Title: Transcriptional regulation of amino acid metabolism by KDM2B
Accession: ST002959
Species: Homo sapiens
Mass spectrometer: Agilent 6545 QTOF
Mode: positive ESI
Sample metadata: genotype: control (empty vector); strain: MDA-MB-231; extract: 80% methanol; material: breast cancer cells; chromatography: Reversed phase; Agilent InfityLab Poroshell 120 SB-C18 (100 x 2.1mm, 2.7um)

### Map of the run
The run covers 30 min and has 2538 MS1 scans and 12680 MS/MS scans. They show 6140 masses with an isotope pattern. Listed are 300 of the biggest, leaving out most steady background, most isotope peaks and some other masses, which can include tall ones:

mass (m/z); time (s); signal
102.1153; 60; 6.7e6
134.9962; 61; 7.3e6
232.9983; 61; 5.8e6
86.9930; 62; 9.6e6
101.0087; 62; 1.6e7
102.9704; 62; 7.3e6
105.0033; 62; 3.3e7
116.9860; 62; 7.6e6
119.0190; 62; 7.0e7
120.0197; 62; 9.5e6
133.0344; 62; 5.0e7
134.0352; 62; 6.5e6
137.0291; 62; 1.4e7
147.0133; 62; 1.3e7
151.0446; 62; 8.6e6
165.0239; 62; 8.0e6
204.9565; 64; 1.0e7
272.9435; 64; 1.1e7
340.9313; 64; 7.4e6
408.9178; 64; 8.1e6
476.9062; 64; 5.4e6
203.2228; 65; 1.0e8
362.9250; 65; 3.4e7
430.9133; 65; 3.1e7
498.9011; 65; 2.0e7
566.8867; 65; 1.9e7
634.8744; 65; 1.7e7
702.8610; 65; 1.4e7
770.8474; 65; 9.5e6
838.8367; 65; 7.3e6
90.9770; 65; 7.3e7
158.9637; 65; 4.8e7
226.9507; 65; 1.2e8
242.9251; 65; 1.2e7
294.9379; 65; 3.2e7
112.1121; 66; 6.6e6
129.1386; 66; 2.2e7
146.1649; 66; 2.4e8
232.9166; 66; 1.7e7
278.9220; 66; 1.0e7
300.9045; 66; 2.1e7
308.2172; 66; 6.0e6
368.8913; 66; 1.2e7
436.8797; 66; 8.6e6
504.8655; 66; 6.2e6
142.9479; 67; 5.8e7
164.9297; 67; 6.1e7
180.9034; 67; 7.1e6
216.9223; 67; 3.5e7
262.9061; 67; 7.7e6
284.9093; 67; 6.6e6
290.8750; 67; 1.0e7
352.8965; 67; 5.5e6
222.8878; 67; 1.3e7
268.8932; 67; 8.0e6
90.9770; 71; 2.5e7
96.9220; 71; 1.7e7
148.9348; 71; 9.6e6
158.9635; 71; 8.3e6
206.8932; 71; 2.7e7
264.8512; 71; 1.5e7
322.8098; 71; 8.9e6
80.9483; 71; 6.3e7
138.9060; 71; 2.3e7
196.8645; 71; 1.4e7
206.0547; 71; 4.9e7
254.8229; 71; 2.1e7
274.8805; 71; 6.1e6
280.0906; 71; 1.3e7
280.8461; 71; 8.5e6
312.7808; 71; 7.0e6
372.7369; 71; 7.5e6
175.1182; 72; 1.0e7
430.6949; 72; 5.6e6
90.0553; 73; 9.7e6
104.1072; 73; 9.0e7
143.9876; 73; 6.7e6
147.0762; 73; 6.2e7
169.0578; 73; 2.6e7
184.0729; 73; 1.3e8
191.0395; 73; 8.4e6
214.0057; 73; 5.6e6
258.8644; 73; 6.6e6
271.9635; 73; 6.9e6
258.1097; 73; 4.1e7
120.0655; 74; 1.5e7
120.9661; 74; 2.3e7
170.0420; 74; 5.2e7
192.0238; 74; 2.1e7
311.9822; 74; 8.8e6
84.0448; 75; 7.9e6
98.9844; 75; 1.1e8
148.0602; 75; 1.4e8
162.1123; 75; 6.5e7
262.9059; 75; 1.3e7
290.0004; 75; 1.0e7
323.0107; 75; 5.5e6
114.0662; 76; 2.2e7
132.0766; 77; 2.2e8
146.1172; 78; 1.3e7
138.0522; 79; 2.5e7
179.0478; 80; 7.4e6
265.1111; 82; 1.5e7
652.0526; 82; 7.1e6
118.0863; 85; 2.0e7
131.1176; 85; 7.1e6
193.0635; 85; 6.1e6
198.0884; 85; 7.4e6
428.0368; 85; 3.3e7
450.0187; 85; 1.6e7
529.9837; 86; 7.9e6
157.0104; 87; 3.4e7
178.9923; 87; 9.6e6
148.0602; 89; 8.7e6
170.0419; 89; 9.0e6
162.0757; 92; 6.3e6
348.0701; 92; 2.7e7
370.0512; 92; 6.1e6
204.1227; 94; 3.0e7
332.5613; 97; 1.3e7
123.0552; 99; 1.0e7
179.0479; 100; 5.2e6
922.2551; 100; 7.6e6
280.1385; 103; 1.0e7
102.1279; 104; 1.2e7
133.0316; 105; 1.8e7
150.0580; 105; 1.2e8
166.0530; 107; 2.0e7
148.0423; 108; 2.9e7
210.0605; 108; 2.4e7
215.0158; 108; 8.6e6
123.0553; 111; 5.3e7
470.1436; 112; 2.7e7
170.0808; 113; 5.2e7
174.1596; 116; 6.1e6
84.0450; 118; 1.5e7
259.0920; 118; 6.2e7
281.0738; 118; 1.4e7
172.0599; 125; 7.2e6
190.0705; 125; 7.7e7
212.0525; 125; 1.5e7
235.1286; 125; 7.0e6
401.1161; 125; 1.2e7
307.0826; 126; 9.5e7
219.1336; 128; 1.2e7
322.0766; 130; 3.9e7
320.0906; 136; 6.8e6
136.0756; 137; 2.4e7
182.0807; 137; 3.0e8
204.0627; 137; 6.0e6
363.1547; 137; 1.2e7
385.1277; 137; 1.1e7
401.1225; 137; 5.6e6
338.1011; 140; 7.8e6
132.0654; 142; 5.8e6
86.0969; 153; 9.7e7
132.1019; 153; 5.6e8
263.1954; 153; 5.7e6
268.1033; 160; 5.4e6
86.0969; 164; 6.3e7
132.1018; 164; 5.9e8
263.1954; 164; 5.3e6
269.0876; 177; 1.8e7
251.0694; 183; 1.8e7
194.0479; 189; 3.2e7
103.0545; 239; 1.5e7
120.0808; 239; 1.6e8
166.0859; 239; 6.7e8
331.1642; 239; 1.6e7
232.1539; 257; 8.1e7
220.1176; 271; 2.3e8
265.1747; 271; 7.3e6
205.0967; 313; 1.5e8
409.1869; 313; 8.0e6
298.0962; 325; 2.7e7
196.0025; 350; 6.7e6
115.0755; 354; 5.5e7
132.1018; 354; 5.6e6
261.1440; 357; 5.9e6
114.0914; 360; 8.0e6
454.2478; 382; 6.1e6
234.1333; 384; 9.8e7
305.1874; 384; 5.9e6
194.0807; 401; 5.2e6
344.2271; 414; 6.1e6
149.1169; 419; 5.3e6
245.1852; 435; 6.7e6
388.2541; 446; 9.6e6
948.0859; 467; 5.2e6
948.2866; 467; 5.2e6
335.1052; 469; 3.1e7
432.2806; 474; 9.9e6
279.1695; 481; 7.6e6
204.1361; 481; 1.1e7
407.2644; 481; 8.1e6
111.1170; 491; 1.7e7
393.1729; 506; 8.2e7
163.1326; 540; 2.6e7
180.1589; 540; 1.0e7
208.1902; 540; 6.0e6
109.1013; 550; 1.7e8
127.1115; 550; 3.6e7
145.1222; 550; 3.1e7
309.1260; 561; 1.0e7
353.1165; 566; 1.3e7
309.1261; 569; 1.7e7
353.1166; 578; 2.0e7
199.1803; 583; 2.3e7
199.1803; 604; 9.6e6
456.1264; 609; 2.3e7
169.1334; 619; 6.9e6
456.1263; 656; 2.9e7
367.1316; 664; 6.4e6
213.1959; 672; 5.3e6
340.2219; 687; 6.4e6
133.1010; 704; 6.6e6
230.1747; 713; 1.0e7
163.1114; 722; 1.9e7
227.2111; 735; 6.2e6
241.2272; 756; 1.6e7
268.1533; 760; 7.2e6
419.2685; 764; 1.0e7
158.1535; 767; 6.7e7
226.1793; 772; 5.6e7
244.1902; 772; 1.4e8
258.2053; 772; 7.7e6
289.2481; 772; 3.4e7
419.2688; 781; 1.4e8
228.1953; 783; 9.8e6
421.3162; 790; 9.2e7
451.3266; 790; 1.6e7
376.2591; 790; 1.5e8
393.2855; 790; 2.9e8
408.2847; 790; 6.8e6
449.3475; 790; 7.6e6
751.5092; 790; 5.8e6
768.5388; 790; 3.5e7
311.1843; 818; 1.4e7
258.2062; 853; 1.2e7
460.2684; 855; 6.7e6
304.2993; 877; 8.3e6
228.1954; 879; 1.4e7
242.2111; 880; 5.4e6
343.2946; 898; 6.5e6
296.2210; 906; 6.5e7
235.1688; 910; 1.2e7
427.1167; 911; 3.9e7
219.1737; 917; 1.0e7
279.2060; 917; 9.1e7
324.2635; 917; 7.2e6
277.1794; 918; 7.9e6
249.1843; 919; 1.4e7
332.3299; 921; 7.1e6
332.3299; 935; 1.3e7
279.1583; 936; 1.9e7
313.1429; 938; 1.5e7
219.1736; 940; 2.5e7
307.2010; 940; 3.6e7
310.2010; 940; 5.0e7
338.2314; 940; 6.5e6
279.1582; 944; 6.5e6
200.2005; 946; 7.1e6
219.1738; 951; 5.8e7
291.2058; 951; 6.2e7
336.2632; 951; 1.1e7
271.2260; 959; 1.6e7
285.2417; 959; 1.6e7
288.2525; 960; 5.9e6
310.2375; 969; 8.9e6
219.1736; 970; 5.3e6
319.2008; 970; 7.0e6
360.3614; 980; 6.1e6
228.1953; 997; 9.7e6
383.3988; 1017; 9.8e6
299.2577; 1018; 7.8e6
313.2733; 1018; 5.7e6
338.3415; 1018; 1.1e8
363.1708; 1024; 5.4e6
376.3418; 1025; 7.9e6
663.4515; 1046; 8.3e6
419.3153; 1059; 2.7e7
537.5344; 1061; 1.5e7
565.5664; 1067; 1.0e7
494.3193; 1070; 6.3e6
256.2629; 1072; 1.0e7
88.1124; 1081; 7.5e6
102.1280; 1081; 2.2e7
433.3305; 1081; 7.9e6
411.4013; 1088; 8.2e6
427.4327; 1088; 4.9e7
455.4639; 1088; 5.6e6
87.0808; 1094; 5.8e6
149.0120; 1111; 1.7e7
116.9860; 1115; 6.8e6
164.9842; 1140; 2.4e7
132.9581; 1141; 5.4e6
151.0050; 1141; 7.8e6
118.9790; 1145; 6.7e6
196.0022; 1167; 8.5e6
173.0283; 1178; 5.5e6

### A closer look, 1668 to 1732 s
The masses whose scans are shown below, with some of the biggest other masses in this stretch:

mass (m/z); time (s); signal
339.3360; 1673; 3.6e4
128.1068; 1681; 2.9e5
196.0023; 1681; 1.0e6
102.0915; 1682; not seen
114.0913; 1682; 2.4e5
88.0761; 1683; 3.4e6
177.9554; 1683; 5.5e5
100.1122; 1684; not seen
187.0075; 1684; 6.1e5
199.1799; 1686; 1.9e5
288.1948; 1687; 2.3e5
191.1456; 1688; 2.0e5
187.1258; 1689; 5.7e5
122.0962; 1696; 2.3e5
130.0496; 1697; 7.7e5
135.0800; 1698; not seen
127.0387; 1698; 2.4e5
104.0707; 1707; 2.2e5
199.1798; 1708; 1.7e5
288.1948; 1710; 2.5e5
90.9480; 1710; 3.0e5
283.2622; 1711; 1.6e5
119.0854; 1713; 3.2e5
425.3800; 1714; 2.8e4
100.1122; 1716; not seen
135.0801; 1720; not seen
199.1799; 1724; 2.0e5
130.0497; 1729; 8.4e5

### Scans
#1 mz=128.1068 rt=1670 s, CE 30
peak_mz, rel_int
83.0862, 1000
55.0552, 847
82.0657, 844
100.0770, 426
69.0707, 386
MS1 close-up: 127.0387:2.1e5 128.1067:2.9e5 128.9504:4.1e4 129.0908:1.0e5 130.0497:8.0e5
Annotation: Ion C7H14NO+, likely [M+H]+ of C7H13NO; structure open.
Peak formulas, by exact mass:
  m/z 100.0770 C5H10NO+ loss of C2H4
  m/z 83.0862 C6H11+ loss of CH3NO
  m/z 82.0657 C5H8N+ loss of C2H6O
  m/z 69.0707 C5H9+ loss of C2H5NO
  m/z 55.0552 C4H7+ loss of C3H7NO

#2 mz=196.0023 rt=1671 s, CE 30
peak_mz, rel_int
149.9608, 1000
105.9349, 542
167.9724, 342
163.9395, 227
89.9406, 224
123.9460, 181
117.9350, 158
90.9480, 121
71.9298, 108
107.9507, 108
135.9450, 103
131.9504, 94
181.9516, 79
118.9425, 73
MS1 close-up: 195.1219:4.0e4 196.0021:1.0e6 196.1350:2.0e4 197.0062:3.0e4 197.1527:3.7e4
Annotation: Likely inorganic or metal-containing ion.

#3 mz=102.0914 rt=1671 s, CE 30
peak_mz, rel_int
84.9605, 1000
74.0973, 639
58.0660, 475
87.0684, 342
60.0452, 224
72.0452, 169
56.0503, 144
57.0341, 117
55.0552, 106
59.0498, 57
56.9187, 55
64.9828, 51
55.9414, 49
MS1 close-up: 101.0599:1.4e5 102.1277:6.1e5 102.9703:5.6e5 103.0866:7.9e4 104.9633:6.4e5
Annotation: Ion formula probably C5H12NO+.
Peak formulas, by exact mass:
  m/z 74.0973 C4H12N+ loss of CO
  m/z 72.0452 C3H6NO+ loss of C2H6
  m/z 60.0452 C2H6NO+ loss of C3H6
  m/z 59.0498 C3H7O+ loss of C2H5N
  m/z 58.0660 C3H8N+ loss of C2H4O
  m/z 57.0341 C3H5O+ loss of C2H7N
  m/z 56.0503 C3H6N+ loss of C2H6O
  m/z 55.0552 C4H7+ loss of CH5NO

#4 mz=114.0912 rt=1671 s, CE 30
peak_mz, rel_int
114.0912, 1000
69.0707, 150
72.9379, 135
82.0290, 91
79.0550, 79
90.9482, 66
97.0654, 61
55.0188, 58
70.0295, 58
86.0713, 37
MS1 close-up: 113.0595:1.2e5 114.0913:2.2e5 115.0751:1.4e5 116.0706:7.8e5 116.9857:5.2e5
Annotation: Likely Caprolactam, OC1=NCCCCC1 (C6H11NO, [M+H]+).
Peak formulas, by exact mass:
  m/z 114.0912 C6H12NO+ (precursor)
  m/z 97.0654 C6H9O+ loss of NH3
  m/z 79.0550 C6H7+ loss of H2O + NH3
  m/z 70.0295 C3H4NO+ loss of C3H8
  m/z 69.0707 C5H9+ loss of CH3NO
  m/z 55.0188 C3H3O+ loss of C3H9N
Possible structures for C6H11NO [M+H]+ (probability):
  Caprolactam, OC1=NCCCCC1 (76%)
  not listed (24%)

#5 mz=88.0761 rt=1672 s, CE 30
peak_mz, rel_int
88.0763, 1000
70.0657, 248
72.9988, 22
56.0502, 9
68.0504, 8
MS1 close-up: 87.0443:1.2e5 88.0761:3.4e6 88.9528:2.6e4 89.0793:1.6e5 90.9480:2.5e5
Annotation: Composition C4H10NO+; not identified further.
Peak formulas, by exact mass:
  m/z 88.0763 C4H10NO+ (precursor)
  m/z 70.0657 C4H8N+ loss of H2O
Possible structures (probability):
  Diethanolamine, OCCNCCO as [M+H-H2O]+ (28%)
  1,2-dimethylaziridin-2-ol, CN1CC1(C)O as [M+H]+ (5%)
  2-(1-Aziridinyl)ethanol, OCCN1CC1 as [M+H]+ (4%)
  not listed (63%)

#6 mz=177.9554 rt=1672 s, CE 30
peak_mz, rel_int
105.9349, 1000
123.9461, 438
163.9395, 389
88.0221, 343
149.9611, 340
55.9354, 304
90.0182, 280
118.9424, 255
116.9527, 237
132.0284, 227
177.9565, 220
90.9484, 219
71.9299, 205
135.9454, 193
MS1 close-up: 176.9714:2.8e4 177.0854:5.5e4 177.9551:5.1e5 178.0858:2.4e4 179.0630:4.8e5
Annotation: Likely inorganic or metal-containing ion.

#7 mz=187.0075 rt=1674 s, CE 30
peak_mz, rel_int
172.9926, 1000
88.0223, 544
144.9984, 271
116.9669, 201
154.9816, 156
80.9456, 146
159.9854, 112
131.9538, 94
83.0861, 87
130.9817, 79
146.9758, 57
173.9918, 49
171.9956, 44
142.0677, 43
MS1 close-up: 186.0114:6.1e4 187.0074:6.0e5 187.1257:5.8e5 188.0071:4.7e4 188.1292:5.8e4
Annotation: Mass differences fit CH4O to 154.9816, C2H2O to 144.9984.

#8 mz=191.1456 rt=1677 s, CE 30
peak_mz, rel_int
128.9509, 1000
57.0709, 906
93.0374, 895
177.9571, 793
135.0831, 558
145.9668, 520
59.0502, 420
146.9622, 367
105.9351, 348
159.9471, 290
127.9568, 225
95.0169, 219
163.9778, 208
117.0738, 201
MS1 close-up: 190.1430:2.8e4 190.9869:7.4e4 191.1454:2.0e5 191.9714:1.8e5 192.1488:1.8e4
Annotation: Mass differences fit C4H8 to 135.0831.

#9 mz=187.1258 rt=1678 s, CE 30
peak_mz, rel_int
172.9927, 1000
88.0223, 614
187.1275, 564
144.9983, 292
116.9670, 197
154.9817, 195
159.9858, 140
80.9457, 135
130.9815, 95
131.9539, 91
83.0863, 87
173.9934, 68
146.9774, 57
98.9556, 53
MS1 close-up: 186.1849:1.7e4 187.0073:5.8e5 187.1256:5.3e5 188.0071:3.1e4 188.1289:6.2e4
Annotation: Ion C9H19N2S+, likely [M+H]+ of C9H18N2S; structure open. Some main peaks are unassigned, so the spectrum may be mixed. The spectrum may be mixed.

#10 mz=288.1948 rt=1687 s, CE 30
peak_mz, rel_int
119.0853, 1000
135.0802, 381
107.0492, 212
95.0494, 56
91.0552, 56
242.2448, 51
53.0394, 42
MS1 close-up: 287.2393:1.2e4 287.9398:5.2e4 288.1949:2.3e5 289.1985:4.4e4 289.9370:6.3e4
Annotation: Ion C18H26NO2+, likely [M+NH4]+ of C18H22O2; structure open.
Peak formulas, by exact mass:
  m/z 135.0802 C9H11O+ loss of C9H15NO
  m/z 119.0853 C9H11+ loss of C9H15NO2
  m/z 107.0492 C7H7O+ loss of C11H19NO
  m/z 95.0494 C6H7O+ loss of C12H19NO
  m/z 91.0552 C7H7+ loss of C11H19NO2
  m/z 53.0394 C4H5+
Possible structures for C18H22O2 [M+NH4]+ (probability):
  Dicumyl peroxide, CC(C)(OOC(C)(C)c1ccccc1)c1ccccc1 (10%)
  not listed (90%)

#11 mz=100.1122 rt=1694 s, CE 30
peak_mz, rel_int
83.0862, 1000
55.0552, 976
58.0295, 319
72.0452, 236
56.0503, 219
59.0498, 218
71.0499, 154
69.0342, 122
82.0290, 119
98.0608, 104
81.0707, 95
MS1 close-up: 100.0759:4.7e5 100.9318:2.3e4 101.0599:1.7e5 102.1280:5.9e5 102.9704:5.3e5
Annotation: Ion C6H14N+, likely [M+H]+ of C6H13N; structure open.
Peak formulas, by exact mass:
  m/z 83.0862 C6H11+ loss of NH3
  m/z 56.0503 C3H6N+ loss of C3H8
  m/z 55.0552 C4H7+ loss of C2H7N
Possible structures for C6H13N [M+H]+ (probability):
  Cyclohexylamine, NC1CCCCC1 (43%)
  not listed (57%)

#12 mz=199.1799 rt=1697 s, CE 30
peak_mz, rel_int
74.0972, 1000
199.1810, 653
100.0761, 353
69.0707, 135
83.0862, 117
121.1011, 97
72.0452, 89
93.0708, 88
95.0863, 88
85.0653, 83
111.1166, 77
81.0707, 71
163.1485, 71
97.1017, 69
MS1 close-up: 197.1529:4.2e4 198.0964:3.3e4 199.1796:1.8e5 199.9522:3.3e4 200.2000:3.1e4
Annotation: Ion C11H23N2O+, likely [M+H]+ of C11H22N2O; structure open.
Peak formulas, by exact mass:
  m/z 199.1810 C11H23N2O+ (precursor)
  m/z 121.1011 C9H13+
  m/z 111.1166 C8H15+ loss of C3H8N2O
  m/z 100.0761 C5H10NO+ loss of C6H13N
  m/z 97.1017 C7H13+ loss of C4H10N2O
  m/z 95.0863 C7H11+ loss of C4H12N2O
  m/z 93.0708 C7H9+
  m/z 85.0653 C5H9O+ loss of C6H14N2
  m/z 83.0862 C6H11+ loss of C5H12N2O
  m/z 81.0707 C6H9+ loss of C5H14N2O
  m/z 74.0972 C4H12N+ loss of C7H11NO
  m/z 72.0452 C3H6NO+ loss of C8H17N
  m/z 69.0707 C5H9+ loss of C6H14N2O
Possible structures for C11H22N2O [M+H]+ (probability):
  3-cyclohexyl-1,1-diethylurea, CCN(CC)C(=O)NC1CCCCC1 (27%)
  not listed (73%)

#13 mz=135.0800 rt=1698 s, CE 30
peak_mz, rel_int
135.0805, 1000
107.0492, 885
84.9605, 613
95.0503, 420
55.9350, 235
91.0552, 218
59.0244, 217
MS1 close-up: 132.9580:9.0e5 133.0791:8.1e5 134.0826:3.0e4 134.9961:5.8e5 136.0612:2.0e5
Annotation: Composition C9H11O+; not identified further.
Peak formulas, by exact mass:
  m/z 135.0805 C9H11O+ (precursor)
  m/z 107.0492 C7H7O+ loss of C2H4
  m/z 95.0503 C6H7O+ loss of C3H4
  m/z 91.0552 C7H7+ loss of C2H4O

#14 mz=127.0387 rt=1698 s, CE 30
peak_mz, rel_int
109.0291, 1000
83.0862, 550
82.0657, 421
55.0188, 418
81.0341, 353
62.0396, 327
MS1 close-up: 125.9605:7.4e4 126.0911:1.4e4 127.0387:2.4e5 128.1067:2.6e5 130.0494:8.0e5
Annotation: Composition C6H7O3+; not identified further.
Peak formulas, by exact mass:
  m/z 109.0291 C6H5O2+ loss of H2O
  m/z 81.0341 C5H5O+ loss of CH2O2
  m/z 55.0188 C3H3O+ loss of C3H4O2

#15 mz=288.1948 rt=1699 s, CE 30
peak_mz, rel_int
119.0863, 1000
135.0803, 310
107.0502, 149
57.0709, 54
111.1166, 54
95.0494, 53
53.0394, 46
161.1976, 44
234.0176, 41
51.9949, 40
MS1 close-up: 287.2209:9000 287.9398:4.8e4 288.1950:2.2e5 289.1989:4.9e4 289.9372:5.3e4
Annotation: Ion C18H26NO2+, likely [M+NH4]+ of C18H22O2; structure open.
Peak formulas, by exact mass:
  m/z 135.0803 C9H11O+ loss of C9H15NO
  m/z 119.0863 C9H11+ loss of C9H15NO2
  m/z 111.1166 C8H15+ loss of C10H11NO2
  m/z 107.0502 C7H7O+ loss of C11H19NO
  m/z 95.0494 C6H7O+ loss of C12H19NO
  m/z 57.0709 C4H9+
  m/z 53.0394 C4H5+
Possible structures for C18H22O2 [M+NH4]+ (probability):
  Dicumyl peroxide, CC(C)(OOC(C)(C)c1ccccc1)c1ccccc1 (10%)
  not listed (90%)

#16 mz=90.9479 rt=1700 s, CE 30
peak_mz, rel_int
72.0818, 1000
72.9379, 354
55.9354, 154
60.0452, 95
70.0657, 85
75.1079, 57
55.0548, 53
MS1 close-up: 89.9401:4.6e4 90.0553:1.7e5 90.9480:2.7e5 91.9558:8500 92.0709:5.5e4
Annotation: Mass differences fit H2O to 72.9379.

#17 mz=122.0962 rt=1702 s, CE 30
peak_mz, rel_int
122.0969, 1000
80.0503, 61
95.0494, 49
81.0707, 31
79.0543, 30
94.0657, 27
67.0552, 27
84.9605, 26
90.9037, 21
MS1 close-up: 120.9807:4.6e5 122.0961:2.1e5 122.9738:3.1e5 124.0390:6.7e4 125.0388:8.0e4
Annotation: Composition C8H12N+; not identified further.
Peak formulas, by exact mass:
  m/z 122.0969 C8H12N+ (precursor)
  m/z 94.0657 C6H8N+ loss of C2H4
  m/z 81.0707 C6H9+ loss of C2H3N
  m/z 80.0503 C5H6N+ loss of C3H6
  m/z 79.0543 C6H7+ loss of C2H5N
  m/z 67.0552 C5H7+ loss of C3H5N

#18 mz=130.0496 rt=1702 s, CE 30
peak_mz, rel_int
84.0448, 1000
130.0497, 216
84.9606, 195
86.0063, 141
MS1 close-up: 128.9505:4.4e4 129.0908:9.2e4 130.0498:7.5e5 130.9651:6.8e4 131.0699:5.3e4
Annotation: Composition C5H8NO3+; not identified further. Likely class: Carboxylic acids and derivatives.
Peak formulas, by exact mass:
  m/z 130.0497 C5H8NO3+ (precursor)
  m/z 84.0448 C4H6NO+ loss of CH2O2

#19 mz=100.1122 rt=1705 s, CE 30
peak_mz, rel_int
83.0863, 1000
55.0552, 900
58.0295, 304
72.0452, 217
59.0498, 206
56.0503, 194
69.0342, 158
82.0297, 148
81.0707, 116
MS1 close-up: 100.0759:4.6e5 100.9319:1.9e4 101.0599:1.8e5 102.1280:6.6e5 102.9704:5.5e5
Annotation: Ion C6H14N+, likely [M+H]+ of C6H13N; structure open.
Peak formulas, by exact mass:
  m/z 83.0863 C6H11+ loss of NH3
  m/z 56.0503 C3H6N+ loss of C3H8
  m/z 55.0552 C4H7+ loss of C2H7N
Possible structures for C6H13N [M+H]+ (probability):
  Cyclohexylamine, NC1CCCCC1 (43%)
  not listed (57%)

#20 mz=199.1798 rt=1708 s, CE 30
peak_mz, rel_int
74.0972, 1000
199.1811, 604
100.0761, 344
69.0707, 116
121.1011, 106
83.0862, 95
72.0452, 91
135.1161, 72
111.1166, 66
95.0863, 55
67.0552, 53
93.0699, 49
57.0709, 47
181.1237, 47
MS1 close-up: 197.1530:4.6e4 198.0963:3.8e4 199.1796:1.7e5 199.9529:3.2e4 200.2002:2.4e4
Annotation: Ion C11H23N2O+, likely [M+H]+ of C11H22N2O; structure open. Likely class: Organic carbonic acids and derivatives.
Peak formulas, by exact mass:
  m/z 199.1811 C11H23N2O+ (precursor)
  m/z 121.1011 C9H13+
  m/z 111.1166 C8H15+ loss of C3H8N2O
  m/z 100.0761 C5H10NO+ loss of C6H13N
  m/z 95.0863 C7H11+ loss of C4H12N2O
  m/z 93.0699 C7H9+
  m/z 83.0862 C6H11+ loss of C5H12N2O
  m/z 74.0972 C4H12N+ loss of C7H11NO
  m/z 72.0452 C3H6NO+ loss of C8H17N
  m/z 69.0707 C5H9+ loss of C6H14N2O
  m/z 67.0552 C5H7+ loss of C6H16N2O
  m/z 57.0709 C4H9+ loss of C7H14N2O
Possible structures for C11H22N2O [M+H]+ (probability):
  3-cyclohexyl-1,1-diethylurea, CCN(CC)C(=O)NC1CCCCC1 (20%)
  not listed (80%)

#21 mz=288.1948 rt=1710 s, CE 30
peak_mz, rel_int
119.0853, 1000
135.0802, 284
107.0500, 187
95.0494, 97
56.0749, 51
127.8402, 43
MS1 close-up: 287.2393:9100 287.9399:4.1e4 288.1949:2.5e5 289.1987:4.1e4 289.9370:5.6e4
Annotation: Ion C18H26NO2+, likely [M+NH4]+ of C18H22O2; structure open.
Peak formulas, by exact mass:
  m/z 135.0802 C9H11O+ loss of C9H15NO
  m/z 119.0853 C9H11+ loss of C9H15NO2
  m/z 107.0500 C7H7O+ loss of C11H19NO
  m/z 95.0494 C6H7O+ loss of C12H19NO
Possible structures for C18H22O2 [M+NH4]+ (probability):
  Dicumyl peroxide, CC(C)(OOC(C)(C)c1ccccc1)c1ccccc1 (10%)
  not listed (90%)

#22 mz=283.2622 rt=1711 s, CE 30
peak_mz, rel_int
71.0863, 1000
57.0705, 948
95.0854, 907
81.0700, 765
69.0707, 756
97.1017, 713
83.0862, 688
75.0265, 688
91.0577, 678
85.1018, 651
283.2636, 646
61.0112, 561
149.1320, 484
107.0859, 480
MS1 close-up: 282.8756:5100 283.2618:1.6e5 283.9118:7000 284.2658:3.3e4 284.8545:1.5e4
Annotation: Composition C18H35O2+; not identified further.
Peak formulas, by exact mass:
  m/z 283.2636 C18H35O2+ (precursor)
  m/z 149.1320 C11H17+
  m/z 107.0859 C8H11+
  m/z 97.1017 C7H13+ loss of C11H22O2
  m/z 95.0854 C7H11+ loss of C11H24O2
  m/z 85.1018 C6H13+ loss of C12H22O2
  m/z 83.0862 C6H11+
  m/z 81.0700 C6H9+
  m/z 71.0863 C5H11+
  m/z 69.0707 C5H9+
  m/z 57.0705 C4H9+

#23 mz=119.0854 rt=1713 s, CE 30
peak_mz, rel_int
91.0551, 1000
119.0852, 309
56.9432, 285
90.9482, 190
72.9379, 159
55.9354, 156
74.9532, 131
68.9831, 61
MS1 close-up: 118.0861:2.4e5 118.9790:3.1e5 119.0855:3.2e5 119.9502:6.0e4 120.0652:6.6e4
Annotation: Composition C9H11+; not identified further. Possibly formed in the source.
Peak formulas, by exact mass:
  m/z 119.0852 C9H11+ (precursor)
  m/z 91.0551 C7H7+ loss of C2H4

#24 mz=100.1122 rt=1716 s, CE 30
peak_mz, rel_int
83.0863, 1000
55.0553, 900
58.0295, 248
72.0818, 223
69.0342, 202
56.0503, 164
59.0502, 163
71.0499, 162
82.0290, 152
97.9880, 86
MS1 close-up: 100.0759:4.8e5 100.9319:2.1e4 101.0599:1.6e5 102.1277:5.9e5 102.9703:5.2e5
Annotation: Ion C6H14N+, likely [M+H]+ of C6H13N; structure open.
Peak formulas, by exact mass:
  m/z 83.0863 C6H11+ loss of NH3
  m/z 72.0818 C4H10N+ loss of C2H4
  m/z 56.0503 C3H6N+ loss of C3H8
  m/z 55.0553 C4H7+ loss of C2H7N
Possible structures for C6H13N [M+H]+ (probability):
  Cyclohexylamine, NC1CCCCC1 (43%)
  not listed (57%)

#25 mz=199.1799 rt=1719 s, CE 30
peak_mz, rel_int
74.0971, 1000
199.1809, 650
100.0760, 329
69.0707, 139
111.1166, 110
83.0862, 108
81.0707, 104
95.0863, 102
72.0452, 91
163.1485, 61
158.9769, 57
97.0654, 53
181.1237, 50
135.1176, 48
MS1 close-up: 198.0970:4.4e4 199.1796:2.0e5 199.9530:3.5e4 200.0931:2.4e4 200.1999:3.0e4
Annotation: Ion C11H23N2O+, likely [M+H]+ of C11H22N2O; structure open.
Peak formulas, by exact mass:
  m/z 199.1809 C11H23N2O+ (precursor)
  m/z 135.1176 C10H15+
  m/z 111.1166 C8H15+ loss of C3H8N2O
  m/z 100.0760 C5H10NO+ loss of C6H13N
  m/z 97.0654 C6H9O+ loss of C5H14N2
  m/z 95.0863 C7H11+ loss of C4H12N2O
  m/z 83.0862 C6H11+ loss of C5H12N2O
  m/z 81.0707 C6H9+ loss of C5H14N2O
  m/z 74.0971 C4H12N+ loss of C7H11NO
  m/z 72.0452 C3H6NO+ loss of C8H17N
  m/z 69.0707 C5H9+ loss of C6H14N2O
Possible structures for C11H22N2O [M+H]+ (probability):
  3-cyclohexyl-1,1-diethylurea, CCN(CC)C(=O)NC1CCCCC1 (26%)
  not listed (74%)

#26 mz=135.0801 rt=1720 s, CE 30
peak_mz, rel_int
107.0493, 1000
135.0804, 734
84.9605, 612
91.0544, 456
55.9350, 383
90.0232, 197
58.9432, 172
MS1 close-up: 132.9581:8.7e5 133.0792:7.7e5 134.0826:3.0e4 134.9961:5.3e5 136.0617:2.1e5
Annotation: Composition C9H11O+; not identified further.
Peak formulas, by exact mass:
  m/z 135.0804 C9H11O+ (precursor)
  m/z 107.0493 C7H7O+ loss of C2H4
  m/z 91.0544 C7H7+ loss of C2H4O

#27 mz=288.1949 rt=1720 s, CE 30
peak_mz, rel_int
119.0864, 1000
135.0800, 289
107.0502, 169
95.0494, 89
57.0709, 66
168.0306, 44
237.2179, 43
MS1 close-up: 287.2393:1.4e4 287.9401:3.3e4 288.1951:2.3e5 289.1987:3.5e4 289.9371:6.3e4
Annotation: Ion C18H26NO2+, likely [M+NH4]+ of C18H22O2; structure open.
Peak formulas, by exact mass:
  m/z 135.0800 C9H11O+ loss of C9H15NO
  m/z 119.0864 C9H11+ loss of C9H15NO2
  m/z 107.0502 C7H7O+ loss of C11H19NO
  m/z 95.0494 C6H7O+ loss of C12H19NO
  m/z 57.0709 C4H9+
Possible structures for C18H22O2 [M+NH4]+ (probability):
  Dicumyl peroxide, CC(C)(OOC(C)(C)c1ccccc1)c1ccccc1 (10%)
  not listed (90%)

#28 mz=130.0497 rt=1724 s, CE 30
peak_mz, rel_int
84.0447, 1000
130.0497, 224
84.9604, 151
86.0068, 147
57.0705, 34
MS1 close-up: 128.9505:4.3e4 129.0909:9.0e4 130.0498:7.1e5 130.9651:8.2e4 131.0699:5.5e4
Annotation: Composition C5H8NO3+; not identified further.
Peak formulas, by exact mass:
  m/z 130.0497 C5H8NO3+ (precursor)
  m/z 84.0447 C4H6NO+ loss of CH2O2

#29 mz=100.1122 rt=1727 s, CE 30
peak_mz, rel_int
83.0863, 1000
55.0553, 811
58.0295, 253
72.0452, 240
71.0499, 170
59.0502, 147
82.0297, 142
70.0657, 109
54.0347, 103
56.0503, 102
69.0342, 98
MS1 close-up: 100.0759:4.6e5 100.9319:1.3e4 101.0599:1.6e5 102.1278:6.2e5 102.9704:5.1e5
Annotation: Ion C6H14N+, likely [M+H]+ of C6H13N; structure open.
Peak formulas, by exact mass:
  m/z 83.0863 C6H11+ loss of NH3
  m/z 70.0657 C4H8N+ loss of C2H6
  m/z 56.0503 C3H6N+ loss of C3H8
  m/z 55.0553 C4H7+ loss of C2H7N
Possible structures for C6H13N [M+H]+ (probability):
  Cyclohexylamine, NC1CCCCC1 (43%)
  not listed (57%)

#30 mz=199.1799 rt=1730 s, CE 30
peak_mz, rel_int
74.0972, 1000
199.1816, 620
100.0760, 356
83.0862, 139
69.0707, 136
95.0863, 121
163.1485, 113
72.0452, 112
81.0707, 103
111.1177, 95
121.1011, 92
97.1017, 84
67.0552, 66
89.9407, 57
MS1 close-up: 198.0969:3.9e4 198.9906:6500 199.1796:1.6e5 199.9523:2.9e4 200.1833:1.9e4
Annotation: Ion C11H23N2O+, likely [M+H]+ of C11H22N2O; structure open.
Peak formulas, by exact mass:
  m/z 199.1816 C11H23N2O+ (precursor)
  m/z 121.1011 C9H13+
  m/z 111.1177 C8H15+ loss of C3H8N2O
  m/z 100.0760 C5H10NO+ loss of C6H13N
  m/z 97.1017 C7H13+ loss of C4H10N2O
  m/z 95.0863 C7H11+ loss of C4H12N2O
  m/z 83.0862 C6H11+ loss of C5H12N2O
  m/z 81.0707 C6H9+ loss of C5H14N2O
  m/z 74.0972 C4H12N+ loss of C7H11NO
  m/z 72.0452 C3H6NO+ loss of C8H17N
  m/z 69.0707 C5H9+ loss of C6H14N2O
  m/z 67.0552 C5H7+ loss of C6H16N2O
Possible structures for C11H22N2O [M+H]+ (probability):
  3-cyclohexyl-1,1-diethylurea, CCN(CC)C(=O)NC1CCCCC1 (27%)
  not listed (73%)

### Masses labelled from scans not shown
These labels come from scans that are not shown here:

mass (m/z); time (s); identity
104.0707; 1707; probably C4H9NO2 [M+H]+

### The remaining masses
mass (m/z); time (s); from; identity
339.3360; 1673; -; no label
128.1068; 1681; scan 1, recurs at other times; probably C7H13NO [M+H]+ (perhaps background, or a peak's tail)
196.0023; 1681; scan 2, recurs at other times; probably an inorganic or metal-containing ion (perhaps background, or a peak's tail)
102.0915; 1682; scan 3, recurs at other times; tentatively C5H12NO+ (not in the survey scan, so doubtful) (perhaps background, or a peak's tail)
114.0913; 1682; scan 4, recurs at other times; likely Caprolactam, C6H11NO [M+H]+, usually a lab contaminant (perhaps background, or a peak's tail)
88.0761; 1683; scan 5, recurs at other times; C4H10NO+ (perhaps background, or a peak's tail)
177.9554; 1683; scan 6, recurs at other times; probably an inorganic or metal-containing ion (perhaps background, or a peak's tail)
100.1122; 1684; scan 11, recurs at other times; probably C6H13N [M+H]+ (not in the survey scan, so doubtful) (perhaps background, or a peak's tail)
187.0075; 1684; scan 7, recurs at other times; no label (perhaps background, or a peak's tail)
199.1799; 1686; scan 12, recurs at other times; probably C11H22N2O [M+H]+ (perhaps background, or a peak's tail)
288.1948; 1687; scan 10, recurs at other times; probably C18H22O2 [M+NH4]+ (perhaps background, or a peak's tail)
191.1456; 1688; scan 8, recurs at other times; no label (perhaps background, or a peak's tail)
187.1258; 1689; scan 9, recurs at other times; probably C9H18N2S [M+H]+ (the spectrum may be mixed) (perhaps background, or a peak's tail)
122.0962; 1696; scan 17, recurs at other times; C8H12N+ (perhaps background, or a peak's tail)
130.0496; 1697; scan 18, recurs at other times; C5H8NO3+ (perhaps background, or a peak's tail)
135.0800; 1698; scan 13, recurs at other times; C9H11O+ (not in the survey scan, so doubtful) (perhaps background, or a peak's tail)
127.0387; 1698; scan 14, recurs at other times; C6H7O3+ (perhaps background, or a peak's tail)
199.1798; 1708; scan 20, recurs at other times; probably C11H22N2O [M+H]+ (perhaps background, or a peak's tail)
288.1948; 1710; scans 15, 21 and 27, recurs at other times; probably C18H22O2 [M+NH4]+ (perhaps background, or a peak's tail)
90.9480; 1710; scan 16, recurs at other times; no label (perhaps background, or a peak's tail)
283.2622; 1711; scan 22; C18H35O2+
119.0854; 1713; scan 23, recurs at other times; probably C9H11+ (perhaps background, or a peak's tail)
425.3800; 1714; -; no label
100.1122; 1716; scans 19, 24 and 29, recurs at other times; probably C6H13N [M+H]+ (not in the survey scan, so doubtful) (perhaps background, or a peak's tail)
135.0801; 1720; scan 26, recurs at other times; C9H11O+ (not in the survey scan, so doubtful) (perhaps background, or a peak's tail)
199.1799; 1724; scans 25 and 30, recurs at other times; probably C11H22N2O [M+H]+ (perhaps background, or a peak's tail)
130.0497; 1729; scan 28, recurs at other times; C5H8NO3+ (perhaps background, or a peak's tail)